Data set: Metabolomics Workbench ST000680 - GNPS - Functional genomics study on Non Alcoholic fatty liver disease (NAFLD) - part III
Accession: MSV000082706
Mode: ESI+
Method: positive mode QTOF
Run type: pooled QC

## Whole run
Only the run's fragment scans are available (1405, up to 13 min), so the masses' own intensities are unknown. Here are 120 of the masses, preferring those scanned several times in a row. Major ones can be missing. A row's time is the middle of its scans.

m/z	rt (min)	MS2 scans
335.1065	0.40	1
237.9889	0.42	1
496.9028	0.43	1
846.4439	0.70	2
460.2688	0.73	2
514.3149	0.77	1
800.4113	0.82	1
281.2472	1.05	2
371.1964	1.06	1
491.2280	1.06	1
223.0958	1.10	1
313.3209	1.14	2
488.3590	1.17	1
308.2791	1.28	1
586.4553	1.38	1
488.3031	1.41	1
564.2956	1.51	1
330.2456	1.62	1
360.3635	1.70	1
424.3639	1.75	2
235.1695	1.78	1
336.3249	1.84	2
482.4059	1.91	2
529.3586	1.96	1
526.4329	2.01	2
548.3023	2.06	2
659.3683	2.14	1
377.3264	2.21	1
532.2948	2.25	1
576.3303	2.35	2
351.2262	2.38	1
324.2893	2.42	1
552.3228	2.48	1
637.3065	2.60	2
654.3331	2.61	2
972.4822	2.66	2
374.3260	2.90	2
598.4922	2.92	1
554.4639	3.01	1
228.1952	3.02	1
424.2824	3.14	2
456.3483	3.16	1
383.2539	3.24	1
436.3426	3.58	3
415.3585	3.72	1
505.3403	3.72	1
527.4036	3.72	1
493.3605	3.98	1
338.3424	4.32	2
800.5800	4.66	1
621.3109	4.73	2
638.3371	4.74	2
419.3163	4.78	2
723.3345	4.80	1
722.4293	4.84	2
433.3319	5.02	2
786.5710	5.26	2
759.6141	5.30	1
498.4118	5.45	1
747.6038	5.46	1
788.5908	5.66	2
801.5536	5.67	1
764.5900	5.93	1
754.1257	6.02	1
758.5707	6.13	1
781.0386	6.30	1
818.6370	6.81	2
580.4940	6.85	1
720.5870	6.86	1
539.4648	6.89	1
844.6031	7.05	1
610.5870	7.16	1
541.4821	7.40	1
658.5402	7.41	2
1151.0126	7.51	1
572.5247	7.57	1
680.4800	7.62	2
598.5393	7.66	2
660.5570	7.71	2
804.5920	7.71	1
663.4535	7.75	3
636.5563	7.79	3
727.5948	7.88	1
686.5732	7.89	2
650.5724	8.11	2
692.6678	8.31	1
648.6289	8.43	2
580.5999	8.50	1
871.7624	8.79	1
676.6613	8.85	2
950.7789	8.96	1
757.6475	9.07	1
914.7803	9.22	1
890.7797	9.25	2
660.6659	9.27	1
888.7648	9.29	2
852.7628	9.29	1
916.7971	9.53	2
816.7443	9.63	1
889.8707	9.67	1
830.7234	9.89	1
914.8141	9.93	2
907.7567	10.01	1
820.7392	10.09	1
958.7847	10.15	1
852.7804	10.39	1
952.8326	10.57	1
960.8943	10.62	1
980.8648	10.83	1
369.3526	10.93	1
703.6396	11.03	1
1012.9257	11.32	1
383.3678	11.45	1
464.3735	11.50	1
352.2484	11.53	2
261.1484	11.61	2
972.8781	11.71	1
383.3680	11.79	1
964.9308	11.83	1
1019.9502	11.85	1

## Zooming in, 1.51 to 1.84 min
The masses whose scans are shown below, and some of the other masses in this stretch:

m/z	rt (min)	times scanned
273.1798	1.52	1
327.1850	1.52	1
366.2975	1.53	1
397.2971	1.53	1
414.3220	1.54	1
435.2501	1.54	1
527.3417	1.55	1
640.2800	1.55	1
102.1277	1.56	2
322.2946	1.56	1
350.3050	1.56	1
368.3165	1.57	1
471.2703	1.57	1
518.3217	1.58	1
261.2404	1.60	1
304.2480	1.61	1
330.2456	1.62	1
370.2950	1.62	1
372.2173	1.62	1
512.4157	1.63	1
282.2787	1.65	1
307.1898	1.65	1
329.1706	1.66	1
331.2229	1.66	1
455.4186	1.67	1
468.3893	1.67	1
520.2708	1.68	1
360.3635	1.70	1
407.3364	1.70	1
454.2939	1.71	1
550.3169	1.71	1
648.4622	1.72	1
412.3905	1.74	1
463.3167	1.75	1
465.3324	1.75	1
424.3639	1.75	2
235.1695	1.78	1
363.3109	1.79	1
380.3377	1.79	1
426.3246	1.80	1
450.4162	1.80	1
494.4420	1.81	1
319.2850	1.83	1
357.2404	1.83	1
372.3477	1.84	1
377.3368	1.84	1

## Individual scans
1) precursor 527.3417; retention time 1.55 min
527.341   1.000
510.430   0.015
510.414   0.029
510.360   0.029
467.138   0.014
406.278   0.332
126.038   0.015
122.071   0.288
C30H47N4O2S+; most likely C30H47N4O2S as [M]+. No structure assigned. Estimated probability 0.94. Likely class: Diazines.
Ranked candidates for C30H47N4O2S [M]+:
  CCCCCC=CCC=CCCCCCCCC(=O)OCCc1sc[n+](Cc2cnc(C)nc2N)c1C (in silico) 0.13
  CCCCCC=CCC=CCCCCCCCC(=O)Nc1nc(C)ncc1C[n+]1csc(CCO)c1C (in silico) 0.06
  something else 0.81

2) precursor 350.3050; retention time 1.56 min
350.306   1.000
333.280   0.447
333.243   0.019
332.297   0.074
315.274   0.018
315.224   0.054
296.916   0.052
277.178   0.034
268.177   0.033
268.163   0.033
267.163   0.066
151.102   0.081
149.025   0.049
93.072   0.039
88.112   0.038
The ion is C22H40NO2+. Estimated probability 0.95.

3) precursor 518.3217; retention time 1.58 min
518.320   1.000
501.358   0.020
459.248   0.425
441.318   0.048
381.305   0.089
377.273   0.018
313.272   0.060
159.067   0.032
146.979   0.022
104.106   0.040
Precursor loses C3H9N to 459.248. Fragment formulas: 459.248 C21H41NaO7P+, 313.272 C19H37O3+. Probably LPC 16:0, C24H50NO7P, as [M+Na]+. Estimated probability 0.77.

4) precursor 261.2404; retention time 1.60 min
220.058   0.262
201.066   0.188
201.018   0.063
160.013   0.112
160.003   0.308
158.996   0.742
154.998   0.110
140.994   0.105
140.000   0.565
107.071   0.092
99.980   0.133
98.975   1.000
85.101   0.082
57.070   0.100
By mass alone: 85.101 C6H13+, 57.070 C4H9+.

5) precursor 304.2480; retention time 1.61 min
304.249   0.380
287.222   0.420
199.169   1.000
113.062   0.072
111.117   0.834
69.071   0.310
The ion is C16H34NO4+. Estimated probability 1.00.

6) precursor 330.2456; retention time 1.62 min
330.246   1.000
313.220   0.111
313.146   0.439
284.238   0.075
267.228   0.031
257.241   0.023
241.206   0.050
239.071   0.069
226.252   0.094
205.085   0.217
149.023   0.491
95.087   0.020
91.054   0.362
Precursor loses NH3 to 313.220. By mass alone: 91.054 C7H7+. Commonly read as 91.054 (benzyl or tropylium), though other structures fit.

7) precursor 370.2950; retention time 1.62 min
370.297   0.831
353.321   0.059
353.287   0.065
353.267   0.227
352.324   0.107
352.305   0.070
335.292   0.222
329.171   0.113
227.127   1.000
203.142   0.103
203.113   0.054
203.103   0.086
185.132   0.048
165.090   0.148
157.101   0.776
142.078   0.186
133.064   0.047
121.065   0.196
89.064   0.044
C21H40NO4+; most likely C21H36O4 as [M+NH4]+. No structure assigned. Estimated probability 0.97.
Ranked candidates for C21H36O4 [M+NH4]+:
  CCCCCCC(C)(C)c1ccc(OCCOCCOCCO)cc1 0.38
  something else 0.62

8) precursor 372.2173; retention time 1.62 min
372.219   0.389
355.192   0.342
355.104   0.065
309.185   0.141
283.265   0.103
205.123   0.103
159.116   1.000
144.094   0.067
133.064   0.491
The ion is C22H30NO4+. A better scan would help confirm this. Estimated probability 0.91.

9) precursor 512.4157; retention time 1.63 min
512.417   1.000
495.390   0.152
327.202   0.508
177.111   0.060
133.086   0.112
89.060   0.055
C26H58NO8+; most likely C26H54O8 as [M+NH4]+. No structure assigned. Estimated probability 0.97.
Ranked candidates for C26H54O8 [M+NH4]+:
  Dodecylheptaglycol, CCCCCCCCCCCCOCCOCCOCCOCCOCCOCCOCCO 0.18
  CCCCCCCCCCC(C)OCCOCCOCCOCCOCCOCCOCCO (in silico) 0.07
  CCCCCCCC(CCCC)OCCOCCOCCOCCOCCOCCOCCO 0.06
  something else 0.69

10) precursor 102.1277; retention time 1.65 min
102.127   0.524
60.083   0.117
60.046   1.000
Ion formula probably C6H16N+.

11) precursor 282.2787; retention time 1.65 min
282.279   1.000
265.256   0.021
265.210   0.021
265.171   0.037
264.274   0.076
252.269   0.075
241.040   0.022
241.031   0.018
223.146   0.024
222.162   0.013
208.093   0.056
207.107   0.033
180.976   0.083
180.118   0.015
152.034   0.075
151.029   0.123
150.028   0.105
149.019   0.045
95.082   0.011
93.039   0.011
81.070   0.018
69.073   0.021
Precursor loses CH2O to 252.269. Assigned product ions: 252.269 C17H34N+, 81.070 C6H9+. Ion formula probably C18H36NO+.

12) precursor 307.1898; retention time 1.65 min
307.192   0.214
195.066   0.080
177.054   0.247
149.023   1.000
[M+H]+ of C18H26O4; a weak lead is 2-O-(3-methylbutyl) 1-O-pentyl benzene-1,2-dicarboxylate, CCCCCOC(=O)c1ccccc1C(=O)OCCC(C)C or something close to it. Estimated probability 0.51.

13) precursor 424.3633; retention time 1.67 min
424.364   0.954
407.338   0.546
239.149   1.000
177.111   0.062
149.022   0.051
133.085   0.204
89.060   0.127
Precursor loses NH3 to 407.338. Likely Laureth-5, CCCCCCCCCCCCOCCOCCOCCOCCOCCO or a close isomer (C22H46O6, [M+NH4]+). Estimated probability 0.78.

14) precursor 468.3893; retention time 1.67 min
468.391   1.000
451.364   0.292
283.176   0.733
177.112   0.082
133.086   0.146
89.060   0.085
C24H54NO7+; most likely C24H50O7 as [M+NH4]+. No structure assigned. Estimated probability 0.98.
Ranked candidates for C24H50O7 [M+NH4]+:
  Hexaethylene glycol monododecyl ether, CCCCCCCCCCCCOCCOCCOCCOCCOCCOCCO 0.45
  CCCCCCCCCCC(C)OCCOCCOCCOCCOCCOCCO (in silico) 0.04
  CCCCCCCC(CCCC)OCCOCCOCCOCCOCCOCCO 0.03
  something else 0.48

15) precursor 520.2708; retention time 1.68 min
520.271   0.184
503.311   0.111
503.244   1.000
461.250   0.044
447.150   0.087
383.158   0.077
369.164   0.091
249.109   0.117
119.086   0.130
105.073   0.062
Precursor loses NH3 to 503.244.

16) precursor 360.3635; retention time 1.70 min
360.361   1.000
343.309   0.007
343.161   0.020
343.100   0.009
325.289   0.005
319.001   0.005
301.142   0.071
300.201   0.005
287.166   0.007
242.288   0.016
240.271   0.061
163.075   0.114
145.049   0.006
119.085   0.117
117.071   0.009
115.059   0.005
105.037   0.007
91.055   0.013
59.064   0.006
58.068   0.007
Ion formula probably C25H46N+. This spectrum alone may not be enough to confirm it.

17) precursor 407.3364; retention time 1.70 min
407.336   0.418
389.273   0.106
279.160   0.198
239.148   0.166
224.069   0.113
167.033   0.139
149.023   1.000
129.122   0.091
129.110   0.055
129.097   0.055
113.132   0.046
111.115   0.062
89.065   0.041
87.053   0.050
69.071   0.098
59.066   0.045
Appears at about the same time as scan 13, and the two masses fit one molecule, C22H46O6, as [M+NH4]+ there and [M+H]+ here. So this ion is probably C22H47O6+.

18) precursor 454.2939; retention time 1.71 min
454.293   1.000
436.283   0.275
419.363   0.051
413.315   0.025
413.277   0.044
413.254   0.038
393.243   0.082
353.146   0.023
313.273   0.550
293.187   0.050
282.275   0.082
Lipid: LPE 16:0 (C21H44NO7P, [M+H]+).

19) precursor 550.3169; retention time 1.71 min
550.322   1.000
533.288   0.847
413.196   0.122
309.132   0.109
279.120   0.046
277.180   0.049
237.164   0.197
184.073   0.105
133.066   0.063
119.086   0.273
Precursor loses NH3 to 533.288. By mass alone: 119.086 C9H11+. Candidate ion formulas, none certain: C28H49NNaO6S+ 0.10.

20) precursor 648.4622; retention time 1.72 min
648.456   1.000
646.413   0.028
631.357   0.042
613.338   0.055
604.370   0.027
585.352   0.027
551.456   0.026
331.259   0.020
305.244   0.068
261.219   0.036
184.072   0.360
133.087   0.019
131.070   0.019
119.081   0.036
Level 3: PC 26:1 | C34H66NO8P | [M+H]+.

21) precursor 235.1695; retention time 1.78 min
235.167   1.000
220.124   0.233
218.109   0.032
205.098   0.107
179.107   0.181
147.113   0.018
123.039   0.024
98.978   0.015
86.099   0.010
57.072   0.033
Precursor loses C4H8 to 179.107.

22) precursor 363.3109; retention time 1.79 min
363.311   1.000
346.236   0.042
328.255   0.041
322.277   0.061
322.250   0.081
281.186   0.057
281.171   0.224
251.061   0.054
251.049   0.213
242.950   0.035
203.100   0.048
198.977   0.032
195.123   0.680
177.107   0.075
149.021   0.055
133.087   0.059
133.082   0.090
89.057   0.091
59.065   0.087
The ion is C20H43O5+. A better scan would help confirm this.

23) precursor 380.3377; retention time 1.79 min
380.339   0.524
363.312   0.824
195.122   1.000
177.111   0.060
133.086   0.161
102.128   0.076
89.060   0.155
Likely 3,6,9,12-Tetraoxatetracosan-1-ol, CCCCCCCCCCCCOCCOCCOCCOCCO or a close isomer (C20H42O5, [M+NH4]+). Estimated probability 0.79.

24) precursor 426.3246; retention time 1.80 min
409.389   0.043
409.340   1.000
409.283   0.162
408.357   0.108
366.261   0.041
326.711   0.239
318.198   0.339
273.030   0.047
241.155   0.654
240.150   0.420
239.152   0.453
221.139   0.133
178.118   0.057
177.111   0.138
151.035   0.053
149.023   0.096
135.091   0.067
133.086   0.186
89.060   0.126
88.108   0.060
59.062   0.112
By mass alone: 135.091 C8H11N2+, 89.060 C4H9O2+.

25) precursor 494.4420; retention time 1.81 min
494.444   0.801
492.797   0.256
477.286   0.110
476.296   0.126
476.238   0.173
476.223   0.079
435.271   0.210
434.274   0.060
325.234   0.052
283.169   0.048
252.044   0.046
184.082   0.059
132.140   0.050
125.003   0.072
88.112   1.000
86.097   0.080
By mass alone: 88.112 C5H14N+, 86.097 C5H12N+.

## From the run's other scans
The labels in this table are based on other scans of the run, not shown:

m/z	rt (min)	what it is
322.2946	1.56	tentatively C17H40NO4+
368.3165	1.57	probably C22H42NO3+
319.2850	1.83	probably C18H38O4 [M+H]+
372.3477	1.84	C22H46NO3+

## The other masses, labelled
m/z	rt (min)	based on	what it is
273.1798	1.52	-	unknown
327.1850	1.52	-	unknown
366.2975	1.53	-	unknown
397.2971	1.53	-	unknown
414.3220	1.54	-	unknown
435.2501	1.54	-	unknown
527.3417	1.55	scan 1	probably C30H47N4O2S [M]+
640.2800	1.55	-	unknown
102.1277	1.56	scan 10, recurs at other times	tentatively C6H16N+ (perhaps background, or a peak's tail)
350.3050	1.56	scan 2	C22H40NO2+
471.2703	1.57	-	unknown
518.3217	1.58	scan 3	likely LPC 16:0, C24H50NO7P [M+Na]+
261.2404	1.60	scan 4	unknown
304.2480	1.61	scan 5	C16H34NO4+
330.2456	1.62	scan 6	unknown
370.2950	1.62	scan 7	probably C21H36O4 [M+NH4]+
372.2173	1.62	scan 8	probably C22H30NO4+
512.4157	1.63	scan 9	probably C26H54O8 [M+NH4]+
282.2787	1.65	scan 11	tentatively C18H36NO+
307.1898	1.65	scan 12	tentatively 2-O-(3-methylbutyl) 1-O-pentyl benzene-1,2-dicarboxylate or an isomer, C18H26O4 [M+H]+, usually a lab contaminant
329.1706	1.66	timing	probably [M+Na]+ of the molecule that gives 307.1898 (C18H26O4), usually a lab contaminant
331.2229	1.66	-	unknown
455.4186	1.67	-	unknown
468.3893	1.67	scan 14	probably C24H50O7 [M+NH4]+
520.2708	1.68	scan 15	unknown
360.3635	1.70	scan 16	tentatively C25H46N+
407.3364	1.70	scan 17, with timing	probably [M+H]+ of the molecule that gives 424.3639 (likely Laureth-5 or an isomer), usually a lab contaminant
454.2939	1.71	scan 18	LPE 16:0, C21H44NO7P [M+H]+
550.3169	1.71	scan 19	unknown
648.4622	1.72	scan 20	PC 26:1, C34H66NO8P [M+H]+
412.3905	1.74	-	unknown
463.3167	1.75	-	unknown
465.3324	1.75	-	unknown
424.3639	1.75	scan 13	likely Laureth-5 or an isomer, C22H46O6 [M+NH4]+, usually a lab contaminant
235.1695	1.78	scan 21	unknown
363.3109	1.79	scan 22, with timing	probably [M+H]+ of the molecule that gives 380.3377 (likely 3,6,9,12-Tetraoxatetracosan-1-ol or an isomer), usually a lab contaminant
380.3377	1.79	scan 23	likely 3,6,9,12-Tetraoxatetracosan-1-ol or an isomer, C20H42O5 [M+NH4]+, usually a lab contaminant
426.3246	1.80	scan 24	unknown
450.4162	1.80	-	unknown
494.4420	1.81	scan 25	unknown
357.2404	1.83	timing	probably [M+K]+ of the molecule that gives 319.2850 (C18H38O4)
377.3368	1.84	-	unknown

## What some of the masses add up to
- At 1.65 min, 2 masses probably come from one molecule, tentatively 2-O-(3-methylbutyl) 1-O-pentyl benzene-1,2-dicarboxylate or an isomer (C18H26O4), usually a lab contaminant: 307.1898 [M+H]+ and 329.1706 [M+Na]+.
- At 1.75 min, 2 masses probably come from one molecule, likely Laureth-5 or an isomer (C22H46O6), usually a lab contaminant: 424.3639 [M+NH4]+ and 407.3364 [M+H]+.
- At 1.79 min, 2 masses probably come from one molecule, likely 3,6,9,12-Tetraoxatetracosan-1-ol or an isomer (C20H42O5), usually a lab contaminant: 380.3377 [M+NH4]+ and 363.3109 [M+H]+.
- At 1.83 min, 2 masses probably come from one molecule, C18H38O4: 319.2850 [M+H]+ and 357.2404 [M+K]+.